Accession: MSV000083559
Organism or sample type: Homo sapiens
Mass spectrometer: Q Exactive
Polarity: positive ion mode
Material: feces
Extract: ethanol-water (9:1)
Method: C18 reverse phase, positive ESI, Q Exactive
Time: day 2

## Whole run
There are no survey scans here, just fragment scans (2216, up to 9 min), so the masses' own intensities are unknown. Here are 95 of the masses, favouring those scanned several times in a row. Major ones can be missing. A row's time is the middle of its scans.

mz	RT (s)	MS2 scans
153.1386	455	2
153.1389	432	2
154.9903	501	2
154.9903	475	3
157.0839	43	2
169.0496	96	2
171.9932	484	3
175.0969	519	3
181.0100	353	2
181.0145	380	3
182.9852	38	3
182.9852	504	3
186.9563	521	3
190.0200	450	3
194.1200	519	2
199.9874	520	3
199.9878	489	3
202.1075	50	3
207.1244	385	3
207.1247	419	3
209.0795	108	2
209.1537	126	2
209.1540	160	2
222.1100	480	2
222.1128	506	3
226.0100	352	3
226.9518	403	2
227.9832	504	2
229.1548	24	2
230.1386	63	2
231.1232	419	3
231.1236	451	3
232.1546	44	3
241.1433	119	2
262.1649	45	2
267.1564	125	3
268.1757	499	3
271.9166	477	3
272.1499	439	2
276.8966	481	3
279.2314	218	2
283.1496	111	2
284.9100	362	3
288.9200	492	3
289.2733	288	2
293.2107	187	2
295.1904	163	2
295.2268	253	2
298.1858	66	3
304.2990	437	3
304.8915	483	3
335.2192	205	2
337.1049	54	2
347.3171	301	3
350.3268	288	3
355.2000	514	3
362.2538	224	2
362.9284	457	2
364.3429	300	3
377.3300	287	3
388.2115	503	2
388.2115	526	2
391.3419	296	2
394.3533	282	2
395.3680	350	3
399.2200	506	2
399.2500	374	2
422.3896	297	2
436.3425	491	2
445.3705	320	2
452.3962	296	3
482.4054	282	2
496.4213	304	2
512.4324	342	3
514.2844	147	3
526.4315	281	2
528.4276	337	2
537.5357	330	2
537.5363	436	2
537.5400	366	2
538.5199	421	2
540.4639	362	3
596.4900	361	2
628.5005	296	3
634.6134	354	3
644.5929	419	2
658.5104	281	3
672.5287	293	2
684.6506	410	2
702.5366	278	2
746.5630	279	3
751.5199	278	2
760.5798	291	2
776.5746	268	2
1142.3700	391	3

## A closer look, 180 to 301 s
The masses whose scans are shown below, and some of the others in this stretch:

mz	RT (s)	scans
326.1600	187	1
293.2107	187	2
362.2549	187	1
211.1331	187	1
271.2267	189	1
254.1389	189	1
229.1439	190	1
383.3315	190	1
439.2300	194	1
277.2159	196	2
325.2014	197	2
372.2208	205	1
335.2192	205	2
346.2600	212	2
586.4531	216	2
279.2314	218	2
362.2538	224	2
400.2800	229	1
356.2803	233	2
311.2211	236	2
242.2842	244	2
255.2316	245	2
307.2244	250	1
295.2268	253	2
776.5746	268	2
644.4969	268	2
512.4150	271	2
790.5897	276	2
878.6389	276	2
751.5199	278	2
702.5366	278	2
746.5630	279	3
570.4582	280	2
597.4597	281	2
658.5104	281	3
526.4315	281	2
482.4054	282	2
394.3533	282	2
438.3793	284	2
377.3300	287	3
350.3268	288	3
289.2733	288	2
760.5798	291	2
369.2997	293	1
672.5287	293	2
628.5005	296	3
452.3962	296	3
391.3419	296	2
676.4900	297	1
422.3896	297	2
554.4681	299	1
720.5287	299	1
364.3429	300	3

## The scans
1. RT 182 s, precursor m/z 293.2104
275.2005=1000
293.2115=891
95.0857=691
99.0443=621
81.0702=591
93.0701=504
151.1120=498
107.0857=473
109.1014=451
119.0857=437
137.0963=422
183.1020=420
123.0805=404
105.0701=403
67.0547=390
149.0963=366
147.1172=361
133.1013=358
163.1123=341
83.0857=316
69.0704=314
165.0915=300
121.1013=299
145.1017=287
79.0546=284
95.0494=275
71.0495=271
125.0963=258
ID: Ion formula C18H29O3+; adduct and structure open.
Assigned peaks:
67.0547: C5H7+
69.0704: C5H9+
71.0495: C4H7O+
79.0546: C6H7+
81.0702: C6H9+
83.0857: C6H11+
93.0701: C7H9+
95.0494: C6H7O+ (loss of C12H22O2)
95.0857: C7H11+ (loss of C11H18O3)
99.0443: C5H7O2+ (loss of C13H22O)
105.0701: C8H9+ (loss of C10H20O3)
107.0857: C8H11+ (loss of C10H18O3)
109.1014: C8H13+ (loss of C10H16O3)
119.0857: C9H11+ (loss of C9H18O3)
121.1013: C9H13+ (loss of C9H16O3)
123.0805: C8H11O+ (loss of C10H18O2)
125.0963: C8H13O+ (loss of C10H16O2)
133.1013: C10H13+ (loss of C8H16O3)
137.0963: C9H13O+ (loss of C9H16O2)
145.1017: C11H13+ (loss of C7H16O3)
147.1172: C11H15+ (loss of C7H14O3)
149.0963: C10H13O+ (loss of C8H16O2)
151.1120: C10H15O+ (loss of C8H14O2)
163.1123: C11H15O+ (loss of C7H14O2)
165.0915: C10H13O2+ (loss of C8H16O)
183.1020: C10H15O3+ (loss of C8H14)
275.2005: C18H27O2+ (loss of H2O)
293.2115: C18H29O3+ precursor

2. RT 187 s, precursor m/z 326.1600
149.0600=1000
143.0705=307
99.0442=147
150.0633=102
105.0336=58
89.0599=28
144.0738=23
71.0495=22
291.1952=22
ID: Likely formula C16H20O6 ([M+NH4]+, ion C16H24NO6+).
Assigned peaks:
99.0442: C5H7O2+
105.0336: C7H5O+
143.0705: C7H11O3+ (loss of C9H13NO3)
149.0600: C9H9O2+ (loss of C7H15NO4)
Possible structures for C16H20O6 [M+NH4]+ (probability):
20% CC(=O)CCC(=O)OCCOCCOC(=O)c1ccccc1 (in silico)
80% not listed

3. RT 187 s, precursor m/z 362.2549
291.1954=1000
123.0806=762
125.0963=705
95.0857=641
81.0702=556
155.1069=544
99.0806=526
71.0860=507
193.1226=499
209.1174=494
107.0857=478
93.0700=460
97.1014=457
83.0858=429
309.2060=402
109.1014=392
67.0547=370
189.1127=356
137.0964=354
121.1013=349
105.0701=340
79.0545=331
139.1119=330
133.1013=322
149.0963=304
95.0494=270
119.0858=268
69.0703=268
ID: Likely formula C18H32O6 ([M+NH4]+, ion C18H36NO6+).
Assigned peaks:
67.0547: C5H7+
69.0703: C5H9+
71.0860: C5H11+
79.0545: C6H7+
81.0702: C6H9+
83.0858: C6H11+
93.0700: C7H9+
95.0494: C6H7O+
95.0857: C7H11+
97.1014: C7H13+
99.0806: C6H11O+
105.0701: C8H9+
107.0857: C8H11+
109.1014: C8H13+
119.0858: C9H11+
121.1013: C9H13+
123.0806: C8H11O+
125.0963: C8H13O+
133.1013: C10H13+
137.0964: C9H13O+
139.1119: C9H15O+
149.0963: C10H13O+
155.1069: C9H15O2+
189.1127: C9H17O4+ (loss of C9H19NO2)
193.1226: C12H17O2+
291.1954: C18H27O3+
309.2060: C18H29O4+ (loss of 2 H2O + NH3)

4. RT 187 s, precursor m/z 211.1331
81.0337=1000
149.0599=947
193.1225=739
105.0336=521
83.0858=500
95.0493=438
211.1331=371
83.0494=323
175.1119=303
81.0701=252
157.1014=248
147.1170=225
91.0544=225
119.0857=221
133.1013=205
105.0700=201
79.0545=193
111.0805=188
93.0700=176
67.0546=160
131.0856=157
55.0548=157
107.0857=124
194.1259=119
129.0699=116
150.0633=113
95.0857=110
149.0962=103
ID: Ion formula C12H19O3+; adduct and structure open.
Assigned peaks:
55.0548: C4H7+ (loss of C8H12O3)
67.0546: C5H7+ (loss of C7H12O3)
79.0545: C6H7+ (loss of C6H12O3)
81.0337: C5H5O+ (loss of C7H14O2)
81.0701: C6H9+ (loss of C6H10O3)
83.0494: C5H7O+ (loss of C7H12O2)
83.0858: C6H11+ (loss of C6H8O3)
91.0544: C7H7+ (loss of C5H12O3)
93.0700: C7H9+ (loss of C5H10O3)
95.0493: C6H7O+ (loss of C6H12O2)
95.0857: C7H11+ (loss of C5H8O3)
105.0336: C7H5O+
105.0700: C8H9+ (loss of C4H10O3)
107.0857: C8H11+ (loss of C4H8O3)
111.0805: C7H11O+ (loss of C5H8O2)
119.0857: C9H11+ (loss of C3H8O3)
129.0699: C10H9+
131.0856: C10H11+
133.1013: C10H13+ (loss of C2H6O3)
147.1170: C11H15+ (loss of CH2O2 + H2O)
149.0599: C9H9O2+
149.0962: C10H13O+ (loss of C2H6O2)
157.1014: C12H13+ (loss of 3 H2O)
175.1119: C12H15O+ (loss of 2 H2O)
193.1225: C12H17O2+ (loss of H2O)
211.1331: C12H19O3+ precursor

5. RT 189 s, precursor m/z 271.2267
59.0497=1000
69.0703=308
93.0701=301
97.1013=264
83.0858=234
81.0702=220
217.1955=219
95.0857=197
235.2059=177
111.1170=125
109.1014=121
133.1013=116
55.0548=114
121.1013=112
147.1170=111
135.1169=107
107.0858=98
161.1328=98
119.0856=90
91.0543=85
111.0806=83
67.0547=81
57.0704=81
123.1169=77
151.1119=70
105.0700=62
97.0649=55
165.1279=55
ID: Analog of FA 18:2;O; mass difference -26.0157, -C2H2. So [M+H]+ of C16H30O3. The scaffold is a hypothesis.
Assigned peaks:
55.0548: C4H7+
57.0704: C4H9+
59.0497: C3H7O+
67.0547: C5H7+
69.0703: C5H9+
81.0702: C6H9+ (loss of C10H22O3)
83.0858: C6H11+ (loss of C10H20O3)
91.0543: C7H7+
93.0701: C7H9+
95.0857: C7H11+ (loss of C9H20O3)
97.0649: C6H9O+ (loss of C10H22O2)
97.1013: C7H13+ (loss of C9H18O3)
105.0700: C8H9+
107.0858: C8H11+
109.1014: C8H13+ (loss of C8H18O3)
111.0806: C7H11O+ (loss of C9H20O2)
111.1170: C8H15+ (loss of C8H16O3)
119.0856: C9H11+
121.1013: C9H13+
123.1169: C9H15+ (loss of C7H16O3)
133.1013: C10H13+
135.1169: C10H15+
147.1170: C11H15+
217.1955: C16H25+ (loss of 3 H2O)
235.2059: C16H27O+ (loss of 2 H2O)

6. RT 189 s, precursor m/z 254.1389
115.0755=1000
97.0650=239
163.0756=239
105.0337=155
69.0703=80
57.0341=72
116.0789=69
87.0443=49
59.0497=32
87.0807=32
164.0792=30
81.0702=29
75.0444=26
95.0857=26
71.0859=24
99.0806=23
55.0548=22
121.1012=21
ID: Likely formula C13H16O4 ([M+NH4]+, ion C13H20NO4+).
Assigned peaks:
57.0341: C3H5O+ (loss of C10H15NO3)
69.0703: C5H9+ (loss of C8H11NO4)
87.0443: C4H7O2+ (loss of C9H13NO2)
97.0650: C6H9O+ (loss of C7H11NO3)
105.0337: C7H5O+ (loss of C6H15NO3)
115.0755: C6H11O2+ (loss of C7H9NO2)
163.0756: C10H11O2+ (loss of C3H9NO2)

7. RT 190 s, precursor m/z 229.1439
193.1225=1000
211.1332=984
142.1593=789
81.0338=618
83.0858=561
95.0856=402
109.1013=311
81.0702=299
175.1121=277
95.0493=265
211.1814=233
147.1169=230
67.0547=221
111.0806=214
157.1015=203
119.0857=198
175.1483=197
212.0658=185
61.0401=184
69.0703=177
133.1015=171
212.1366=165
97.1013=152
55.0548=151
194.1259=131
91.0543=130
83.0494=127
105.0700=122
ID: Likely formula C12H20O4 ([M+H]+, ion C12H21O4+).
Assigned peaks:
55.0548: C4H7+ (loss of C8H14O4)
67.0547: C5H7+ (loss of C7H14O4)
69.0703: C5H9+ (loss of C7H12O4)
81.0338: C5H5O+ (loss of C7H16O3)
81.0702: C6H9+ (loss of C6H12O4)
83.0494: C5H7O+ (loss of C7H14O3)
83.0858: C6H11+ (loss of C6H10O4)
91.0543: C7H7+
95.0493: C6H7O+ (loss of C6H14O3)
95.0856: C7H11+ (loss of C5H10O4)
97.1013: C7H13+ (loss of C5H8O4)
105.0700: C8H9+
109.1013: C8H13+ (loss of C4H8O4)
111.0806: C7H11O+ (loss of C5H10O3)
119.0857: C9H11+
133.1015: C10H13+
147.1169: C11H15+
157.1015: C12H13+
175.1121: C12H15O+ (loss of 3 H2O)
193.1225: C12H17O2+ (loss of 2 H2O)
211.1332: C12H19O3+ (loss of H2O)
Possible structures for C12H20O4 [M+H]+ (probability):
18% 9,12-Dioxo-dodecanoic acid, O=CCCC(=O)CCCCCCCC(=O)O
4% 7-(3-hydroxy-6-oxabicyclo[3.1.0]hexan-2-yl)heptanoic acid, O=C(O)CCCCCCC1C(O)CC2OC21
78% not listed

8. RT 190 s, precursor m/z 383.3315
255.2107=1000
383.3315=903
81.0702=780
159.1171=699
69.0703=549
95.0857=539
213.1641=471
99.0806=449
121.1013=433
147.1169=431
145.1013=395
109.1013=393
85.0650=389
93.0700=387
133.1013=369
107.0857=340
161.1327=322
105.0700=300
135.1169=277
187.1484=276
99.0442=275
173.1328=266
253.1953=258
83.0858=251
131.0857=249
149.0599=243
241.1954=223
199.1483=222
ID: Ion formula C27H43O+; adduct and structure open.
Assigned peaks:
69.0703: C5H9+
81.0702: C6H9+
83.0858: C6H11+
85.0650: C5H9O+
93.0700: C7H9+
95.0857: C7H11+
99.0806: C6H11O+
105.0700: C8H9+
107.0857: C8H11+
109.1013: C8H13+
121.1013: C9H13+
131.0857: C10H11+
133.1013: C10H13+
135.1169: C10H15+
145.1013: C11H13+
147.1169: C11H15+
159.1171: C12H15+
161.1327: C12H17+
173.1328: C13H17+
187.1484: C14H19+ (loss of C13H24O)
199.1483: C15H19+ (loss of C12H24O)
213.1641: C16H21+ (loss of C11H22O)
241.1954: C18H25+ (loss of C9H18O)
253.1953: C19H25+ (loss of C8H18O)
255.2107: C19H27+ (loss of C8H16O)
383.3315: C27H43O+ precursor

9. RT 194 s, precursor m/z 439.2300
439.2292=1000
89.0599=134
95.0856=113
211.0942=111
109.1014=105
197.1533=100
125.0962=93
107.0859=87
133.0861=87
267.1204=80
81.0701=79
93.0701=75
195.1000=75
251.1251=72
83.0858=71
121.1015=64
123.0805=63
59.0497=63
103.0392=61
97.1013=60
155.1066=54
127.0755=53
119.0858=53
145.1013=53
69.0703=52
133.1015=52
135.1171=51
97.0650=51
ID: Likely formula C21H36O8 ([M+Na]+, ion C21H36NaO8+).
Assigned peaks:
59.0497: C3H7O+
69.0703: C5H9+
81.0701: C6H9+
83.0858: C6H11+
89.0599: C4H9O2+
93.0701: C7H9+
95.0856: C7H11+
97.0650: C6H9O+
97.1013: C7H13+
103.0392: C4H7O3+
107.0859: C8H11+
109.1014: C8H13+
119.0858: C9H11+
121.1015: C9H13+
123.0805: C8H11O+
125.0962: C8H13O+
127.0755: C7H11O2+
133.0861: C6H13O3+
133.1015: C10H13+
135.1171: C10H15+
145.1013: C11H13+
155.1066: C9H15O2+
195.1000: C9H16NaO3+
197.1533: C12H21O2+
211.0942: C9H16NaO4+
251.1251: C12H20NaO4+ (loss of C9H16O4)
267.1204: C12H20NaO5+ (loss of C9H16O3)
439.2292: C21H36NaO8+ precursor

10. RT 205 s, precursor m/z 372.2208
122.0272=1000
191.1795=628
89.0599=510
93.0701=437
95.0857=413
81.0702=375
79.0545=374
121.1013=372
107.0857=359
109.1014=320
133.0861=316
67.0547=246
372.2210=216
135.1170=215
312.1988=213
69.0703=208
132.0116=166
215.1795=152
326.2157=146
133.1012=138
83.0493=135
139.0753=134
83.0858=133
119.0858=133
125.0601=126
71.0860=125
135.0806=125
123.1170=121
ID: Likely formula C19H33NO4S ([M+H]+, ion C19H34NO4S+).
Assigned peaks:
67.0547: C5H7+
69.0703: C5H9+
71.0860: C5H11+
79.0545: C6H7+
81.0702: C6H9+
83.0493: C5H7O+
83.0858: C6H11+
93.0701: C7H9+
95.0857: C7H11+
107.0857: C8H11+
109.1014: C8H13+
119.0858: C9H11+
121.1013: C9H13+
122.0272: C3H8NO2S+
123.1170: C9H15+
125.0601: C7H9O2+
132.0116: C4H6NO2S+
133.1012: C10H13+
135.0806: C9H11O+
135.1170: C10H15+
139.0753: C8H11O2+
191.1795: C14H23+ (loss of C5H11NO4S)
215.1795: C16H23+
312.1988: C17H30NO2S+ (loss of C2H4O2)
326.2157: C18H32NO2S+ (loss of CH2O2)
372.2210: C19H34NO4S+ precursor
Possible structures for C19H33NO4S [M+H]+ (probability):
10% CCCCCCCCCC=CC=CC(CC(=O)O)SCC(N)C(=O)O (in silico)
90% not listed

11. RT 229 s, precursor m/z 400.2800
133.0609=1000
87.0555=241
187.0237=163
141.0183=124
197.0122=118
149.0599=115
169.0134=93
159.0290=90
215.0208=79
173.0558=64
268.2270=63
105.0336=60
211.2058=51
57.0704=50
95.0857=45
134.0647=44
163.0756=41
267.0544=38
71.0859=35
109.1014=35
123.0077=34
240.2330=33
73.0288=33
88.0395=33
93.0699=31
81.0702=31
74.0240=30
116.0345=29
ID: Likely formula C20H37N3O5 ([M+H]+, ion C20H38N3O5+).
Assigned peaks:
57.0704: C4H9+
87.0555: C3H7N2O+
95.0857: C7H11+
105.0336: C7H5O+
133.0609: C4H9N2O3+
141.0183: C6H5O4+
149.0599: C9H9O2+
159.0290: C6H7O5+
163.0756: C10H11O2+
169.0134: C7H5O5+
173.0558: C6H9N2O4+
211.2058: C14H27O+ (loss of C6H11N3O4)
268.2270: C16H30NO2+ (loss of C4H8N2O3)
Possible structures for C20H37N3O5 [M+H]+ (probability):
44% CCCCCCCCCCCCCC(=O)NCC(=O)NC(CC(N)=O)C(=O)O
56% not listed

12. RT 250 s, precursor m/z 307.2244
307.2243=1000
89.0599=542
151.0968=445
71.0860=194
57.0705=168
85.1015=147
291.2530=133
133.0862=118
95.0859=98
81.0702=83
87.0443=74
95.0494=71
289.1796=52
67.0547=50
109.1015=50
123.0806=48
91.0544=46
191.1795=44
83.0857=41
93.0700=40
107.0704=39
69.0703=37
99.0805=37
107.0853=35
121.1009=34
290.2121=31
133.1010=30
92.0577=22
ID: Ion formula C17H32NaO3+; adduct and structure open. This ion alone may not settle the call.
Assigned peaks:
57.0705: C4H9+
67.0547: C5H7+
69.0703: C5H9+
71.0860: C5H11+
81.0702: C6H9+
83.0857: C6H11+
85.1015: C6H13+
87.0443: C4H7O2+
91.0544: C7H7+
93.0700: C7H9+
95.0494: C6H7O+
95.0859: C7H11+
99.0805: C6H11O+
107.0704: C4H11O3+
107.0853: C8H11+
109.1015: C8H13+ (loss of C9H19NaO3)
121.1009: C9H13+
123.0806: C8H11O+
133.1010: C10H13+
191.1795: C14H23+
307.2243: C17H32NaO3+ precursor

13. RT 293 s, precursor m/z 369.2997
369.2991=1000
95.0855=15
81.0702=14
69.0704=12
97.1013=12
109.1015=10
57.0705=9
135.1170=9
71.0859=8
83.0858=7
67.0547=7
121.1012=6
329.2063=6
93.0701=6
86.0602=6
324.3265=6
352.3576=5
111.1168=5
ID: Ion formula C22H41O4+; adduct and structure open.
Assigned peaks:
57.0705: C4H9+
67.0547: C5H7+
69.0704: C5H9+
71.0859: C5H11+
81.0702: C6H9+
83.0858: C6H11+
93.0701: C7H9+
95.0855: C7H11+
97.1013: C7H13+
109.1015: C8H13+
111.1168: C8H15+
121.1012: C9H13+
135.1170: C10H15+
369.2991: C22H41O4+ precursor

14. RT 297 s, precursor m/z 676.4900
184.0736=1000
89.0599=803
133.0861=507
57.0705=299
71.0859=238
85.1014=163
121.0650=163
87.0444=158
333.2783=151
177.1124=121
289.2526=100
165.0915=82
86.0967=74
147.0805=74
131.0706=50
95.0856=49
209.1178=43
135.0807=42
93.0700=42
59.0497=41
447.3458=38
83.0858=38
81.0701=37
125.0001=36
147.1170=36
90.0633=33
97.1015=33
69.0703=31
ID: phosphatidylcholine; PC 28:1; C36H70NO8P; [M+H]+. Sum composition; the individual chains are not resolved.
Assigned peaks:
57.0705: C4H9+
59.0497: C3H7O+
71.0859: C5H11+
85.1014: C6H13+
86.0967: C5H12N+
87.0444: C4H7O2+
93.0700: C7H9+
95.0856: C7H11+
121.0650: C8H9O+
131.0706: C6H11O3+
135.0807: C9H11O+
147.0805: C10H11O+
165.0915: C10H13O2+
184.0736: C5H15NO4P+
209.1178: C12H17O3+
289.2526: C20H33O+
333.2783: C22H37O2+

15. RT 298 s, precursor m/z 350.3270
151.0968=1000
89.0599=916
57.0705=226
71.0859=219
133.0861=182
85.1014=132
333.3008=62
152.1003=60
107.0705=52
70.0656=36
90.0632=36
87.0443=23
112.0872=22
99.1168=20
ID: Tentatively 2-[2-(2-tridecoxyethoxy)ethoxy]ethanol, CCCCCCCCCCCCCOCCOCCOCCO or a related isomer (C19H40O4, [M+NH4]+).
Assigned peaks:
57.0705: C4H9+
71.0859: C5H11+
85.1014: C6H13+
107.0705: C4H11O3+
151.0968: C6H15O4+ (loss of C13H29N)
333.3008: C19H41O4+ (loss of NH3)

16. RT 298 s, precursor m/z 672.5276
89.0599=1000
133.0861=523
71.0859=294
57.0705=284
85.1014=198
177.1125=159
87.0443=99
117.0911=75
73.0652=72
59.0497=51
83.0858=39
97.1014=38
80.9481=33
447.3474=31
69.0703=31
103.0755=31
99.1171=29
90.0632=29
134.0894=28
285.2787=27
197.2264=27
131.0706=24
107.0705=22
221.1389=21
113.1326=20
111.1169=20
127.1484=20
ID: Tentatively CCCCCCCCCCCCCCOCCOCCOCCOCCOCCOCCOCCOCCOCCOCCO or a related isomer (C34H70O11, [M+NH4]+). Likely class: Organooxygen compounds.
Assigned peaks:
57.0705: C4H9+
59.0497: C3H7O+
71.0859: C5H11+
73.0652: C4H9O+
85.1014: C6H13+
87.0443: C4H7O2+
89.0599: C4H9O2+
117.0911: C6H13O2+
133.0861: C6H13O3+
177.1125: C8H17O4+

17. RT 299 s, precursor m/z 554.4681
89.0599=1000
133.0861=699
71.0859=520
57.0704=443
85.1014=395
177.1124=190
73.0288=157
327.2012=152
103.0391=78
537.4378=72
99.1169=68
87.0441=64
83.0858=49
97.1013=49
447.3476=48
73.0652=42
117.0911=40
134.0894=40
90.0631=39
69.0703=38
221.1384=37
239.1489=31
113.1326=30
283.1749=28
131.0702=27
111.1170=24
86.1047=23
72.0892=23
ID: Low-mass fragments fit 103.0391 C4H7O3+, 99.1169 C7H15+, 89.0599 C4H9O2+, 87.0441 C4H7O2+, 85.1014 C6H13+, 73.0288 C3H5O2+, 71.0859 C5H11+, 57.0704 C4H9+. No confident formula. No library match.

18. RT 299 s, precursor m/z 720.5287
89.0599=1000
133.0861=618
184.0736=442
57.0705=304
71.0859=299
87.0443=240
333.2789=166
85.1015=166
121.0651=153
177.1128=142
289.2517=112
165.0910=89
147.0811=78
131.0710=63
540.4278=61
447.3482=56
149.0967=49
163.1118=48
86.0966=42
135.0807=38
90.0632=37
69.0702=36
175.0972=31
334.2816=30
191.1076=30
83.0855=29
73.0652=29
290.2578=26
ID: Low-mass fragments fit 131.0710 C6H11O3+, 89.0599 C4H9O2+, 87.0443 C4H7O2+, 85.1015 C6H13+, 71.0859 C5H11+, 57.0705 C4H9+. No confident formula. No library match.

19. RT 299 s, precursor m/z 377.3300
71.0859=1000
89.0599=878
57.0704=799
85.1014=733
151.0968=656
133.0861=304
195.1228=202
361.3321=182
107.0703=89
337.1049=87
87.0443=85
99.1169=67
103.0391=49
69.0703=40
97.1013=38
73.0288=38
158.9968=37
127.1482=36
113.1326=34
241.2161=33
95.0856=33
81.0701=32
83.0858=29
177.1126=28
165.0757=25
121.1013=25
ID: Low-mass fragments fit 107.0703 C4H11O3+, 99.1169 C7H15+, 89.0599 C4H9O2+, 87.0443 C4H7O2+, 85.1014 C6H13+, 71.0859 C5H11+, 57.0704 C4H9+. No confident formula. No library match.

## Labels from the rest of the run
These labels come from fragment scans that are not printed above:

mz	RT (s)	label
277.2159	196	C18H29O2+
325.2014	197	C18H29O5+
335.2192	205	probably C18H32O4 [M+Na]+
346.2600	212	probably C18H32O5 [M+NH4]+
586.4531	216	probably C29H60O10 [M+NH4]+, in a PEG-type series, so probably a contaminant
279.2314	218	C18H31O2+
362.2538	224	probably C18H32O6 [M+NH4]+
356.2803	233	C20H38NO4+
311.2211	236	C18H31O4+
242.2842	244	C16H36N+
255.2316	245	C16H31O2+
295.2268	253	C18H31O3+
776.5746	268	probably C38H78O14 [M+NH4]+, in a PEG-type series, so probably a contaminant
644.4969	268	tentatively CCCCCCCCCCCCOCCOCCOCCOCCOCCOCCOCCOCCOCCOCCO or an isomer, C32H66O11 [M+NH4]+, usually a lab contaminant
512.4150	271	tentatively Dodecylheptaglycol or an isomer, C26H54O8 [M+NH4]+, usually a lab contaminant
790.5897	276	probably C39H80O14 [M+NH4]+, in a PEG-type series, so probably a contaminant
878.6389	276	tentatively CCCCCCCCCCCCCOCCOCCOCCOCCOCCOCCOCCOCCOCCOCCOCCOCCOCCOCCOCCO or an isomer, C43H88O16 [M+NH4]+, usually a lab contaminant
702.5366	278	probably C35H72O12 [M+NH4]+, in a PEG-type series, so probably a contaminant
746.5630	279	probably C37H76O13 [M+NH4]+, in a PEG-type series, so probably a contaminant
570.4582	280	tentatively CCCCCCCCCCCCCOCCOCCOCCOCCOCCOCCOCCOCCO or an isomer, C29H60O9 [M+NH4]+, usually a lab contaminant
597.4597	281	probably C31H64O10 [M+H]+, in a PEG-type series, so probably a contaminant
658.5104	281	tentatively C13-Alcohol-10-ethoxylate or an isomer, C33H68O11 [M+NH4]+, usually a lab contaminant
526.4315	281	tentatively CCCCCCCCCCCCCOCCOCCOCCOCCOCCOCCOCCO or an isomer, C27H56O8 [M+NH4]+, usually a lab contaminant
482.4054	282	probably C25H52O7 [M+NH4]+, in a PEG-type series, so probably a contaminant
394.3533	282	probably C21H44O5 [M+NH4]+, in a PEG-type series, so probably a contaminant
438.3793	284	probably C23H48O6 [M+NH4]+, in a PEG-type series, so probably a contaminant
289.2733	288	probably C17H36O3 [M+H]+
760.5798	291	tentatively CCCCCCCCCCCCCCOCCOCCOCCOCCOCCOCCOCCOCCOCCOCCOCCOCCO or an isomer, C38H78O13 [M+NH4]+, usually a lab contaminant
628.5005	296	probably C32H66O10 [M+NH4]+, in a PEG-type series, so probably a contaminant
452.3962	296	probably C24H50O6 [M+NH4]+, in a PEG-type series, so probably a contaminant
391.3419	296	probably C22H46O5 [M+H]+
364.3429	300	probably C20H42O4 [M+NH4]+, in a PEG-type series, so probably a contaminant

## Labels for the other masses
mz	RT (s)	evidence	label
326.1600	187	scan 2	probably C16H20O6 [M+NH4]+
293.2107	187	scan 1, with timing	C18H29O3+, though it may just be [M+Na]+ of the molecule that gives 271.2267 (C16H30O3)
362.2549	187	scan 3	probably C18H32O6 [M+NH4]+
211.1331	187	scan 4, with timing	probably [M+H-H2O]+ of the molecule that gives 229.1439 (C12H20O4)
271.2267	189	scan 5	probably C16H30O3 [M+H]+
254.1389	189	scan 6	probably C13H16O4 [M+NH4]+
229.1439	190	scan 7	probably C12H20O4 [M+H]+
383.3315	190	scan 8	C27H43O+
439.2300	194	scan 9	probably C21H36O8 [M+Na]+
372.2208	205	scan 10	probably C19H33NO4S [M+H]+
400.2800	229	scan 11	probably C20H37N3O5 [M+H]+
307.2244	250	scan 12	probably C17H32NaO3+
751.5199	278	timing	probably [M+Na]+ of the molecule that gives 746.5630 (C37H76O13), in a PEG-type series, so probably a contaminant
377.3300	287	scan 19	no label
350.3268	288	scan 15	tentatively 2-[2-(2-tridecoxyethoxy)ethoxy]ethanol or an isomer, C19H40O4 [M+NH4]+, usually a lab contaminant
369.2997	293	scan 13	C22H41O4+
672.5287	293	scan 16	tentatively CCCCCCCCCCCCCCOCCOCCOCCOCCOCCOCCOCCOCCOCCOCCO or an isomer, C34H70O11 [M+NH4]+, usually a lab contaminant
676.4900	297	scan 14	PC 28:1, C36H70NO8P [M+H]+
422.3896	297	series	probably an ethoxylated polymer, one of a series with steps of C2H4O
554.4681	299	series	probably an ethoxylated polymer, one of a series with steps of C2H4O
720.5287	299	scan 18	no label

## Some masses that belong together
- At 190 s, 2 masses probably come from one molecule, C12H20O4: 229.1439 [M+H]+ and 211.1331 [M+H-H2O]+.
- At 279 s, 2 masses probably come from one molecule, C37H76O13, in a PEG-type series, so probably a contaminant: 746.5630 [M+NH4]+ and 751.5199 [M+Na]+.